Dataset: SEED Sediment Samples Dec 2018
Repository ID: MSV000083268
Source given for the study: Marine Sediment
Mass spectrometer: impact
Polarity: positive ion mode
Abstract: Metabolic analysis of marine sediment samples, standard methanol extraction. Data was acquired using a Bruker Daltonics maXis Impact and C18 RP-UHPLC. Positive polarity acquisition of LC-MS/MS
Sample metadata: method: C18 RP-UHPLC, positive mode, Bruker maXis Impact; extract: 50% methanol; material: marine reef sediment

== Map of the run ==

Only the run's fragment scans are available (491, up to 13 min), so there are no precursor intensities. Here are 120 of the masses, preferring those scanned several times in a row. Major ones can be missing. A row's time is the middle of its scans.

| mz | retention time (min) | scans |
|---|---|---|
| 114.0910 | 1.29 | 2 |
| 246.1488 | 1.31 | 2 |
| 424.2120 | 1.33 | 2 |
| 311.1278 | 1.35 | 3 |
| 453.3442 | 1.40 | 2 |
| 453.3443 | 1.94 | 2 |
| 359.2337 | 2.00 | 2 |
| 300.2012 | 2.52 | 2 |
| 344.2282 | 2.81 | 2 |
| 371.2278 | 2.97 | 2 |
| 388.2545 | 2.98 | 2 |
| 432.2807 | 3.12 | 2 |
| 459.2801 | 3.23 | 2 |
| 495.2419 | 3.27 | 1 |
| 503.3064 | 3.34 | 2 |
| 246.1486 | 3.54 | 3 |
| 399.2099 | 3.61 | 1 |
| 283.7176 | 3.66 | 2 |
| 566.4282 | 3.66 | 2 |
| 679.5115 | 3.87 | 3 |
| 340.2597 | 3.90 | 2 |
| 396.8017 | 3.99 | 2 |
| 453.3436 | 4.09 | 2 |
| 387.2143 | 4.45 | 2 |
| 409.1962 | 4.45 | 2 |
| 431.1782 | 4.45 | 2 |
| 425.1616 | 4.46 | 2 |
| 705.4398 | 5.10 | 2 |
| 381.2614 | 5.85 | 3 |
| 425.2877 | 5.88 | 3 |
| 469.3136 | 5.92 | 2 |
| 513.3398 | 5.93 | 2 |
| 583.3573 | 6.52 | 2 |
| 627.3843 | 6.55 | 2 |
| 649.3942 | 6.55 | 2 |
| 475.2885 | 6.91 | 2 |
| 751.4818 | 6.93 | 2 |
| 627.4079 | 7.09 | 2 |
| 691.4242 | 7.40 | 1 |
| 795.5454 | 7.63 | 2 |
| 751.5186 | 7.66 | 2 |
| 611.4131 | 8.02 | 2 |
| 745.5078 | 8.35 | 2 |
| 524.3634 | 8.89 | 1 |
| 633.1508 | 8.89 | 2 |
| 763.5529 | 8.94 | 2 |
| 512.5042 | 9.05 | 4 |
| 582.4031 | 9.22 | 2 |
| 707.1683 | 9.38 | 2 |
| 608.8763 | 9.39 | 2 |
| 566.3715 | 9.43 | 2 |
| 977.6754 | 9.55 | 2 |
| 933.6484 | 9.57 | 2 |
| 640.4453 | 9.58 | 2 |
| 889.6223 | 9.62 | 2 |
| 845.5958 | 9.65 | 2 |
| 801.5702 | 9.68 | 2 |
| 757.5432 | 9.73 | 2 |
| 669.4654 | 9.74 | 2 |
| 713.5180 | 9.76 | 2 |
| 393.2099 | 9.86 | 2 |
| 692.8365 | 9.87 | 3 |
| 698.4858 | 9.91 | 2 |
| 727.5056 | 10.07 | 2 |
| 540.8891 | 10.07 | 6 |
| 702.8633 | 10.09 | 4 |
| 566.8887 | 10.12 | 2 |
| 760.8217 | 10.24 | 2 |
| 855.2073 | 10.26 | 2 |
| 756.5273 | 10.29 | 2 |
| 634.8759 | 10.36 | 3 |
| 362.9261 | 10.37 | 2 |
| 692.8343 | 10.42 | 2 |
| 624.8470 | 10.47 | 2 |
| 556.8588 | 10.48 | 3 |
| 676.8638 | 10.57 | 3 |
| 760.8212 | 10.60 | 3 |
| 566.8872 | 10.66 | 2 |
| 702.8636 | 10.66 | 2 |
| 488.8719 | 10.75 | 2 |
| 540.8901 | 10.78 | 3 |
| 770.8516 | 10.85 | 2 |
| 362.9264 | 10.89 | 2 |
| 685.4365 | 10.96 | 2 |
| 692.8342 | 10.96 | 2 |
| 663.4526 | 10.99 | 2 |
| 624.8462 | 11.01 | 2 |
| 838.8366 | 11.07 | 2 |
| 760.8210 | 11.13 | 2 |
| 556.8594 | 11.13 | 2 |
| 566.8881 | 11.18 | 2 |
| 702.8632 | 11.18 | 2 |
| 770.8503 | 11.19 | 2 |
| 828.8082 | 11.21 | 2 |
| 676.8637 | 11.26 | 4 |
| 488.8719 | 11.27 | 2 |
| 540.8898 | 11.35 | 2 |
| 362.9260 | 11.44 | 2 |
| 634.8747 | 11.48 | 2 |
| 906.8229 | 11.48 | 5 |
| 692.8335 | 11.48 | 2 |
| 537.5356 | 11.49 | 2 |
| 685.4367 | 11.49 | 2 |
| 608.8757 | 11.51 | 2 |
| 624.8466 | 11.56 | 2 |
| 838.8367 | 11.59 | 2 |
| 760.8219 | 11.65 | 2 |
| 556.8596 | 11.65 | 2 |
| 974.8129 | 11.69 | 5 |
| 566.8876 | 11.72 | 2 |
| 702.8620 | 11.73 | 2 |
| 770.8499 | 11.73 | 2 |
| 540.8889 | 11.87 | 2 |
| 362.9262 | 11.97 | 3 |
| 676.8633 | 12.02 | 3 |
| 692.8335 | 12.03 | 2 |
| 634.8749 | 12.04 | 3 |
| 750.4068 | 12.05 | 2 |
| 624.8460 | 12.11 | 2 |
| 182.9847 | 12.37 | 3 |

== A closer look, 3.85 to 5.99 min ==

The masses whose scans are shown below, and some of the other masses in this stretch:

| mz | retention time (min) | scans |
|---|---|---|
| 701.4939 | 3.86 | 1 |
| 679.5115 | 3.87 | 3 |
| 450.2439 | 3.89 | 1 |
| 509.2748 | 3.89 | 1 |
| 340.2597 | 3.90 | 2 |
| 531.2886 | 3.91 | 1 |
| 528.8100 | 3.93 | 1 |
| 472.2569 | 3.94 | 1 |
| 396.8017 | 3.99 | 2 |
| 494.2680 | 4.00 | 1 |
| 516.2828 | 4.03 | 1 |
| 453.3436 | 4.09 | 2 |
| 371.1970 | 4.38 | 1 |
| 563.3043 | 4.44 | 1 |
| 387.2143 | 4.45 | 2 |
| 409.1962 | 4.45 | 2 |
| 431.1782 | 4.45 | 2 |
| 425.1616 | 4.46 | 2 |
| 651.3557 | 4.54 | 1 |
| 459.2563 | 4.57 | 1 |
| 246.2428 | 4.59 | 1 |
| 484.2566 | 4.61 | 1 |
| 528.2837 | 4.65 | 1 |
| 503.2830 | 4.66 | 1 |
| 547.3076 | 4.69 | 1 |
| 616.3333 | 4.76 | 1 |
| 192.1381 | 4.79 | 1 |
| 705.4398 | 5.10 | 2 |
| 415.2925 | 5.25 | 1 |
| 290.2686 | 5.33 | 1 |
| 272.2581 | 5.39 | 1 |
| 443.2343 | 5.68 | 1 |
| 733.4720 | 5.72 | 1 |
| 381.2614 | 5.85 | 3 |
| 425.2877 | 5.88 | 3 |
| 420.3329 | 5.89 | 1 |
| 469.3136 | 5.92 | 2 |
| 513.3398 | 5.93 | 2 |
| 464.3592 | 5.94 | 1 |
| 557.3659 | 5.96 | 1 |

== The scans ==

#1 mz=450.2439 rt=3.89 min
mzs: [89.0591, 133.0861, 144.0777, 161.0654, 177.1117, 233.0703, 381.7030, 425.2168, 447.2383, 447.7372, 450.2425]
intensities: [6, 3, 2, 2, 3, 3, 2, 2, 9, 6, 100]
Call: Unknown.

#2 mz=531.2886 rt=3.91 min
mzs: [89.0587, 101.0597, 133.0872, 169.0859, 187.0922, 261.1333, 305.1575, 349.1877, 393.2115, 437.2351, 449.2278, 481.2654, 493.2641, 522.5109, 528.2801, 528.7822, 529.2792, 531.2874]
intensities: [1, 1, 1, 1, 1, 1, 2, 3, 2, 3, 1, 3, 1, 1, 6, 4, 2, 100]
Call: No annotation.

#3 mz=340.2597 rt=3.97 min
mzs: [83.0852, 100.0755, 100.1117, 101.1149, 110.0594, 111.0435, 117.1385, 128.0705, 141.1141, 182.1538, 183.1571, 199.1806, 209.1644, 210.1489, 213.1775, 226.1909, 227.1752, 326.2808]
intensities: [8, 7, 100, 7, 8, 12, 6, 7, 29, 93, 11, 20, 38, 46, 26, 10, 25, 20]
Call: Ion formula probably C18H34N3O3+.
Peak formulas, by exact mass:
- 83.0852 C6H11+
- 100.0755 C5H10NO+
- 100.1117 C6H14N+
- 110.0594 C6H8NO+
- 111.0435 C6H7O2+
- 117.1385 C6H17N2+
- 128.0705 C6H10NO2+
- 182.1538 C11H20NO+
- 199.1806 C11H23N2O+
- 209.1644 C12H21N2O+
- 210.1489 C12H20NO2+
- 226.1909 C12H24N3O+
- 227.1752 C12H23N2O2+
Structure candidates for C18H33N3O3 [M+H]+, most likely first:
- O=C1CCCCCNC(=O)CCCCC(=O)NCCCCCCN1 (in silico), p=23%
- none of these, p=77%

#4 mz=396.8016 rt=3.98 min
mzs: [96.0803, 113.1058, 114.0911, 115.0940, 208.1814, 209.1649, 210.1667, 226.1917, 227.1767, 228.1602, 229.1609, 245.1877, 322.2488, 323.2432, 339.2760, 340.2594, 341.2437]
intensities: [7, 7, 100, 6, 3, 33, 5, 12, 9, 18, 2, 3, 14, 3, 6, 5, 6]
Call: Unknown.

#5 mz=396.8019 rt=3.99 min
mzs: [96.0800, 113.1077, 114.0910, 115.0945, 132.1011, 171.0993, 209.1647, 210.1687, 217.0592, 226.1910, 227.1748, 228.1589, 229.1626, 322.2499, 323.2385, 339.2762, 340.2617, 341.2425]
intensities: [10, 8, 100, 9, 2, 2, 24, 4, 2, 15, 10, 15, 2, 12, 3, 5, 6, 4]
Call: Not annotated.

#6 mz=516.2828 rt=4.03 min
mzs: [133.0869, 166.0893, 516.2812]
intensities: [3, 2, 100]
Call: Ion formula probably C22H46NO10S+. A better scan would help confirm this.

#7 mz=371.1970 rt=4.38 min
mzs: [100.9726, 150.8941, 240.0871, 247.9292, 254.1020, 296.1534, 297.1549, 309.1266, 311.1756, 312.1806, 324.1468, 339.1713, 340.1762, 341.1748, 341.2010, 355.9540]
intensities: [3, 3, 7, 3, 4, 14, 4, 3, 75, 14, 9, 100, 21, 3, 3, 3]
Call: The ion is C21H27N2O4+.

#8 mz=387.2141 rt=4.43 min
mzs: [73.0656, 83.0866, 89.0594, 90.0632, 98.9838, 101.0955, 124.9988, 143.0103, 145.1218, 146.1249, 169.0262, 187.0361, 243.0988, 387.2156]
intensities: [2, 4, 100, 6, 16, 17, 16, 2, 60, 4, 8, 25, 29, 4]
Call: Likely bis[2-(2-butoxyethoxy)ethyl] hydrogen phosphate, CCCCOCCOCCOP(=O)(O)OCCOCCOCCCC (C16H35O8P, [M+H]+). Class: Organic phosphoric acids and derivatives.
Peak formulas, by exact mass:
- 89.0594 C4H9O2+
- 98.9838 H4O4P+
- 101.0955 C6H13O+ from *CCOCCCC
- 124.9988 C2H6O4P+
- 145.1218 C8H17O2+ from *CCOCCOCCCC
- 169.0262 C4H10O5P+
- 187.0361 C4H12O6P+
- 243.0988 C8H20O6P+ from *OP(=O)(O)OCCOCCOCCCC
- 387.2156 C16H36O8P+ (precursor)
Structure candidates for C16H35O8P [M+H]+, most likely first:
- bis[2-(2-butoxyethoxy)ethyl] hydrogen phosphate, CCCCOCCOCCOP(=O)(O)OCCOCCOCCCC, p=70%
- none of these, p=30%

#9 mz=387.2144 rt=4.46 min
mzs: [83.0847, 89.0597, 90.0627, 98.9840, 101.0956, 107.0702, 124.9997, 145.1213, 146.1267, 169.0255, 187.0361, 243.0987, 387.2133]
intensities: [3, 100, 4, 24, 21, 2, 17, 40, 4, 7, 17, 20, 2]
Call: Likely bis[2-(2-butoxyethoxy)ethyl] hydrogen phosphate, CCCCOCCOCCOP(=O)(O)OCCOCCOCCCC (C16H35O8P, [M+H]+).
Peak formulas, by exact mass:
- 89.0597 C4H9O2+
- 98.9840 H4O4P+
- 101.0956 C6H13O+ from *CCOCCCC
- 124.9997 C2H6O4P+
- 145.1213 C8H17O2+ from *CCOCCOCCCC
- 169.0255 C4H10O5P+
- 187.0361 C4H12O6P+
- 243.0987 C8H20O6P+ from *OP(=O)(O)OCCOCCOCCCC
- 387.2133 C16H36O8P+ (precursor)
Structure candidates for C16H35O8P [M+H]+, most likely first:
- bis[2-(2-butoxyethoxy)ethyl] hydrogen phosphate, CCCCOCCOCCOP(=O)(O)OCCOCCOCCCC, p=70%
- none of these, p=30%

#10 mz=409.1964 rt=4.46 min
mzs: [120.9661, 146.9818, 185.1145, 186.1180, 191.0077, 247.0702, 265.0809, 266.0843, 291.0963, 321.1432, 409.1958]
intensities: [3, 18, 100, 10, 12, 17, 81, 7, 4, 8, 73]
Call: Comes out with scan 8, and the two masses fit one molecule, C16H35O8P, as [M+H]+ there and [M+Na]+ here. [M+Na]+ of C16H35O8P; best candidate, uncertain: bis[2-(2-butoxyethoxy)ethyl] hydrogen phosphate, CCCCOCCOCCOP(=O)(O)OCCOCCOCCCC.
Peak formulas, by exact mass:
- 146.9818 C2H5NaO4P+
- 185.1145 C8H18NaO3+
- 191.0077 C4H9NaO5P+
- 247.0702 C8H17NaO5P+
- 265.0809 C8H19NaO6P+
- 321.1432 C12H27NaO6P+ (C4H8O2 lost)
- 409.1958 C16H35NaO8P+ (precursor)
Structure candidates for C16H35O8P [M+Na]+, most likely first:
- bis[2-(2-butoxyethoxy)ethyl] hydrogen phosphate, CCCCOCCOCCOP(=O)(O)OCCOCCOCCCC, p=69%
- none of these, p=31%

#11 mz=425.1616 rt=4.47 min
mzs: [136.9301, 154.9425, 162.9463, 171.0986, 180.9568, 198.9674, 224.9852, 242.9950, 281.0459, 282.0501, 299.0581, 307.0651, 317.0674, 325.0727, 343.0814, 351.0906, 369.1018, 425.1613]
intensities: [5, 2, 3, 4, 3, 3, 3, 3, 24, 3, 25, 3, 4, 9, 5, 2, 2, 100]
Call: Likely metal adduct ion.

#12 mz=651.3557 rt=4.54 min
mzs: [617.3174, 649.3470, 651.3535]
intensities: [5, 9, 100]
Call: The ion is C29H56NaO14+. Another ion of the same compound would help confirm this.

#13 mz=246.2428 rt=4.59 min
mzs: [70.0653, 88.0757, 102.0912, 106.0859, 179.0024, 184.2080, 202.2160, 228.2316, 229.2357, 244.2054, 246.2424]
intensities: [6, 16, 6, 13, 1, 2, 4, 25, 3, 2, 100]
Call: The ion is C14H32NO2+.
Peak formulas, by exact mass:
- 202.2160 C12H28NO+ (C2H4O lost)
- 228.2316 C14H30NO+ (H2O lost)
- 246.2424 C14H32NO2+ (precursor)

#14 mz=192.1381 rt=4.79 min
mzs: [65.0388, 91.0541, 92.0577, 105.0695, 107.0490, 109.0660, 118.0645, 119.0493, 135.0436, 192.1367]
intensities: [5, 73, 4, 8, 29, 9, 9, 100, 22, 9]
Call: The ion is C12H18NO+.
Peak formulas, by exact mass:
- 65.0388 C5H5+
- 91.0541 C7H7+
- 105.0695 C8H9+ (C4H9NO lost)
- 107.0490 C7H7O+ (C5H11N lost)
- 118.0645 C8H8N+ (C4H10O lost)
- 119.0493 C8H7O+ (C4H11N lost)
- 192.1367 C12H18NO+ (precursor)

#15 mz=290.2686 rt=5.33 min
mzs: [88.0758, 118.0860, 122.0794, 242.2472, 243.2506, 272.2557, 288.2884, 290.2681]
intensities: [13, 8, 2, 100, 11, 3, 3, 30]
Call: C16H36NO3+; most likely C16H35NO3 as [M+H]+. No structure assigned. Class: Organonitrogen compounds.
Peak formulas, by exact mass:
- 88.0758 C4H10NO+
- 118.0860 C5H12NO2+
- 242.2472 C15H32NO+ (CH4O2 lost)
- 290.2681 C16H36NO3+ (precursor)
Structure candidates for C16H35NO3 [M+H]+, most likely first:
- N,N-bis(2-hydroxyethyl)dodecan-1-amine oxide, CCCCCCCCCCCC[N+]([O-])(CCO)CCO, p=46%
- none of these, p=54%

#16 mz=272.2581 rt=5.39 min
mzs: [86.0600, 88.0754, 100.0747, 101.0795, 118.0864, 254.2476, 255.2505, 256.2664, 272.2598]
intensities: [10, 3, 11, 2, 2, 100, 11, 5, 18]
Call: C16H34NO2+; most likely C16H33NO2 as [M+H]+. No structure assigned.
Peak formulas, by exact mass:
- 86.0600 C4H8NO+
- 100.0747 C5H10NO+
- 254.2476 C16H32NO+ (H2O lost)
- 272.2598 C16H34NO2+ (precursor)
Structure candidates for C16H33NO2 [M+H]+, most likely first:
- CCCCCCCCCCCCN1CCOC(O)C1 (in silico), p=11%
- none of these, p=89%

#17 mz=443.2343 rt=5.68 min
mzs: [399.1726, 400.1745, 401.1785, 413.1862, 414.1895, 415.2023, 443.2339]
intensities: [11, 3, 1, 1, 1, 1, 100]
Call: The ion is C28H31N2O3+. A better scan would help confirm this.

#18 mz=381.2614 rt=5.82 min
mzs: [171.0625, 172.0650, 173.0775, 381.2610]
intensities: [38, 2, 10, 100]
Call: Ion formula probably C20H38NaO5+.
Peak formulas, by exact mass:
- 171.0625 C6H12NaO4+
- 173.0775 C6H14NaO4+
- 381.2610 C20H38NaO5+ (precursor)

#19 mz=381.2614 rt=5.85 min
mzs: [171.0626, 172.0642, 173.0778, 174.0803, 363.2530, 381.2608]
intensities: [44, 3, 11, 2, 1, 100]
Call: Ion formula probably C20H38NaO5+.
Peak formulas, by exact mass:
- 171.0626 C6H12NaO4+
- 173.0778 C6H14NaO4+
- 381.2608 C20H38NaO5+ (precursor)

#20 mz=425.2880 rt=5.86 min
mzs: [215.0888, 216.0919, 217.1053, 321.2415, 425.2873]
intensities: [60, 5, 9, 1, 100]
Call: C22H42NaO6+; most likely C22H42O6 as [M+Na]+. No structure assigned.
Peak formulas, by exact mass:
- 215.0888 C8H16NaO5+
- 217.1053 C8H18NaO5+
- 425.2873 C22H42NaO6+ (precursor)

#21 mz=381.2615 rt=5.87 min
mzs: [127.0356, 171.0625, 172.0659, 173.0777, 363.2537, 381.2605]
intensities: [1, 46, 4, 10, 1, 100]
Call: Ion formula probably C20H38NaO5+.
Peak formulas, by exact mass:
- 171.0625 C6H12NaO4+
- 173.0777 C6H14NaO4+
- 381.2605 C20H38NaO5+ (precursor)

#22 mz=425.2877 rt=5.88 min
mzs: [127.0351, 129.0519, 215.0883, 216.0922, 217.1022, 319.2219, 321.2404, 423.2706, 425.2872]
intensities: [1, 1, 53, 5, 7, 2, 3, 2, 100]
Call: C22H42NaO6+; most likely C22H42O6 as [M+Na]+. No structure assigned.
Peak formulas, by exact mass:
- 215.0883 C8H16NaO5+
- 321.2404 C18H34NaO3+
- 425.2872 C22H42NaO6+ (precursor)

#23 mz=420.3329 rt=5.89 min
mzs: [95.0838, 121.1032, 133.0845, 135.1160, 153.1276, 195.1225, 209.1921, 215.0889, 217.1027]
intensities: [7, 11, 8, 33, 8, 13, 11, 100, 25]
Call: Elutes with scan 20, and the two masses fit one molecule, C22H42O6, as [M+Na]+ there and [M+NH4]+ here. So this ion is probably C22H46NO6+.

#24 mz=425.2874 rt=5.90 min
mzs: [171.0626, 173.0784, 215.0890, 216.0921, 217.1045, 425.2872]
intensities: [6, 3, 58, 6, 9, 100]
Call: C22H42NaO6+; most likely C22H42O6 as [M+Na]+. No structure assigned.
Peak formulas, by exact mass:
- 171.0626 C6H12NaO4+
- 173.0784 C6H14NaO4+
- 215.0890 C8H16NaO5+
- 217.1045 C8H18NaO5+
- 425.2872 C22H42NaO6+ (precursor)

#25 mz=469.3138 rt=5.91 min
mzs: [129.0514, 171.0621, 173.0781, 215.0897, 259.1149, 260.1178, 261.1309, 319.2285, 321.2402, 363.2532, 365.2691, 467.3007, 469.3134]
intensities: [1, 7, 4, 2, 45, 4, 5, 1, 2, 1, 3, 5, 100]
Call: Ranked ion formulas (unconfirmed): C24H46NaO7+, score 0.53. Top candidate: [M+Na]+ of C24H46O7. If C24H46NaO7+: peaks explained: 365.2691 C22H37O4+, 321.2402 C18H34NaO3+, 261.1309 C10H22NaO6+, 259.1149 C10H20NaO6+, 173.0781 C6H14NaO4+, 171.0621 C6H12NaO4+.

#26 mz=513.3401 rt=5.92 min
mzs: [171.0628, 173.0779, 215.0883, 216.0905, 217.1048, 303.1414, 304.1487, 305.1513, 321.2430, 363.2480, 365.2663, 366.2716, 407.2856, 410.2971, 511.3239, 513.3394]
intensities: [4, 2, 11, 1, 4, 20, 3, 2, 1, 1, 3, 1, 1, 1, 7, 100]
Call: C26H50NaO8+; most likely C26H50O8 as [M+Na]+. No structure assigned.
Peak formulas, by exact mass:
- 171.0628 C6H12NaO4+
- 173.0779 C6H14NaO4+
- 215.0883 C8H16NaO5+
- 217.1048 C8H18NaO5+
- 303.1414 C12H24NaO7+
- 365.2663 C20H38NaO4+
- 513.3394 C26H50NaO8+ (precursor)

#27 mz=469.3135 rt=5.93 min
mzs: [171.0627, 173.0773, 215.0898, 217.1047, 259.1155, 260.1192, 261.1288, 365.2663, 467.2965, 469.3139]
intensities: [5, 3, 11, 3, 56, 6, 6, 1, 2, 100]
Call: Unknown.

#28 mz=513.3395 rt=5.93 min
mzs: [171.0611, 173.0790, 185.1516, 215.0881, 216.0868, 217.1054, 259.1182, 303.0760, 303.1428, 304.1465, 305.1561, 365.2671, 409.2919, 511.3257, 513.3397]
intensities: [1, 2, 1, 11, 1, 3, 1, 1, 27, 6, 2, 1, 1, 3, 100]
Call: C26H50NaO8+; most likely C26H50O8 as [M+Na]+. No structure assigned.
Peak formulas, by exact mass:
- 173.0790 C6H14NaO4+
- 215.0881 C8H16NaO5+
- 217.1054 C8H18NaO5+
- 303.1428 C14H23O7+
- 305.1561 C12H26NaO7+
- 409.2919 C22H42NaO5+
- 513.3397 C26H50NaO8+ (precursor)

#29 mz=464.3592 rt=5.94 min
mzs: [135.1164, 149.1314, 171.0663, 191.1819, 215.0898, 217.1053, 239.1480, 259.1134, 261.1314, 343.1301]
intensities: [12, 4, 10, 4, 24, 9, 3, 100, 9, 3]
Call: No annotation.

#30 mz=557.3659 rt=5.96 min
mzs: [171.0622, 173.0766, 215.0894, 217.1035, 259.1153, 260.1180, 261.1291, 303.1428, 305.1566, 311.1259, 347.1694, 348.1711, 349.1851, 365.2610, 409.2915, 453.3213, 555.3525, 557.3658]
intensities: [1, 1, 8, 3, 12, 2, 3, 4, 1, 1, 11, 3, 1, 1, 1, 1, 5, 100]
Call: Ion formula probably C28H54NaO9+.
Peak formulas, by exact mass:
- 171.0622 C6H12NaO4+
- 215.0894 C8H16NaO5+
- 217.1035 C8H18NaO5+
- 259.1153 C10H20NaO6+
- 303.1428 C14H23O7+
- 305.1566 C12H26NaO7+
- 347.1694 C16H27O8+
- 349.1851 C16H29O8+
- 409.2915 C22H42NaO5+
- 453.3213 C26H45O6+
- 557.3658 C28H54NaO9+ (precursor)

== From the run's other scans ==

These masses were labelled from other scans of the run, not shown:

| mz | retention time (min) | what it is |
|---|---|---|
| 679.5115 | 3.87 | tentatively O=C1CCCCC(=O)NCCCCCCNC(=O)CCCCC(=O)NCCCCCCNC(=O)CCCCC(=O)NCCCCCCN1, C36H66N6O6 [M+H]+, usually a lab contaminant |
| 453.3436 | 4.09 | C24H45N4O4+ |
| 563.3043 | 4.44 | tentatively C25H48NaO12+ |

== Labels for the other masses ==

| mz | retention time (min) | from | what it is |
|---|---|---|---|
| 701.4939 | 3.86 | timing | probably [M+Na]+ of the molecule that gives 679.5115 (C36H66N6O6), usually a lab contaminant |
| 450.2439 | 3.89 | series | probably a PEG-type polymer or detergent, one of a series 44.026 Da apart in neutral mass |
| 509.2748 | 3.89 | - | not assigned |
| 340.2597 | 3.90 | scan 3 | tentatively C18H34N3O3+ |
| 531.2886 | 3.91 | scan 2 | not assigned |
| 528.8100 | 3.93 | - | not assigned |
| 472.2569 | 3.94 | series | probably a PEG-type polymer or detergent, one of a series 44.026 Da apart in neutral mass |
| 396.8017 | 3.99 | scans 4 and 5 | not assigned |
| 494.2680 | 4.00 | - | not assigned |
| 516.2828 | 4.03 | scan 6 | tentatively C22H46NO10S+ |
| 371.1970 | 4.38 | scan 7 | probably C21H27N2O4+ |
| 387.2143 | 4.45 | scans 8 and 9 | likely bis[2-(2-butoxyethoxy)ethyl] hydrogen phosphate, C16H35O8P [M+H]+, usually a lab contaminant |
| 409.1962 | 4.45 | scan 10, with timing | probably [M+Na]+ of the molecule that gives 387.2143 (C16H35O8P), usually a lab contaminant |
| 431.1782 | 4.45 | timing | probably [M+2Na-H]+ of the molecule that gives 387.2143 (C16H35O8P), usually a lab contaminant |
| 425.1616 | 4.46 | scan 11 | probably a metal adduct ion |
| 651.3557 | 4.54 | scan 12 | probably C29H56NaO14+ |
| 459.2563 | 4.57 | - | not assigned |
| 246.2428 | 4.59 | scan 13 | C14H32NO2+ |
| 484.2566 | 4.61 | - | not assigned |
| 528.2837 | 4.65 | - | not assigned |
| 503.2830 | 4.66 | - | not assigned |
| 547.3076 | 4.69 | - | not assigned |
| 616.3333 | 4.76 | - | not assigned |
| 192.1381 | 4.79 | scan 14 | C12H18NO+ |
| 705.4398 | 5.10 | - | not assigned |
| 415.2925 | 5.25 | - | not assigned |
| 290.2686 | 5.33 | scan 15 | probably C16H35NO3 [M+H]+ |
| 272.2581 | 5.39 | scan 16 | probably C16H33NO2 [M+H]+ |
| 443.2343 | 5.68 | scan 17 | probably C28H31N2O3+ |
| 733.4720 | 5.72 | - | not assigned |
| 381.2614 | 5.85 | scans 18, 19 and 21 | tentatively C20H38NaO5+, in a PEG-type series, so probably a contaminant |
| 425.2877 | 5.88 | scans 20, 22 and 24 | probably C22H42O6 [M+Na]+, in a PEG-type series, so probably a contaminant |
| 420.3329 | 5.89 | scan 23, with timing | probably [M+NH4]+ of the molecule that gives 425.2877 (C22H42O6), in a PEG-type series, so probably a contaminant |
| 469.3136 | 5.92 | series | probably a PEG-type polymer or detergent, one of a series 44.026 Da apart in neutral mass |
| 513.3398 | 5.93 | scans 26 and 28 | probably C26H50O8 [M+Na]+, in a PEG-type series, so probably a contaminant |
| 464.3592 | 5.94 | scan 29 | not assigned |
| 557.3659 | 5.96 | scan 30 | tentatively C28H54NaO9+, in a PEG-type series, so probably a contaminant |

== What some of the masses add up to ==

- At 3.87 min, 2 masses probably come from one molecule, tentatively O=C1CCCCC(=O)NCCCCCCNC(=O)CCCCC(=O)NCCCCCCNC(=O)CCCCC(=O)NCCCCCCN1 (C36H66N6O6), usually a lab contaminant: 679.5115 [M+H]+ and 701.4939 [M+Na]+.
- At 4.45 min, 3 masses probably come from one molecule, likely bis[2-(2-butoxyethoxy)ethyl] hydrogen phosphate (C16H35O8P), usually a lab contaminant: 387.2143 [M+H]+, 409.1962 [M+Na]+ and 431.1782 [M+2Na-H]+.
- At 5.88 min, 2 masses probably come from one molecule, C22H42O6, in a PEG-type series, so probably a contaminant: 425.2877 [M+Na]+ and 420.3329 [M+NH4]+.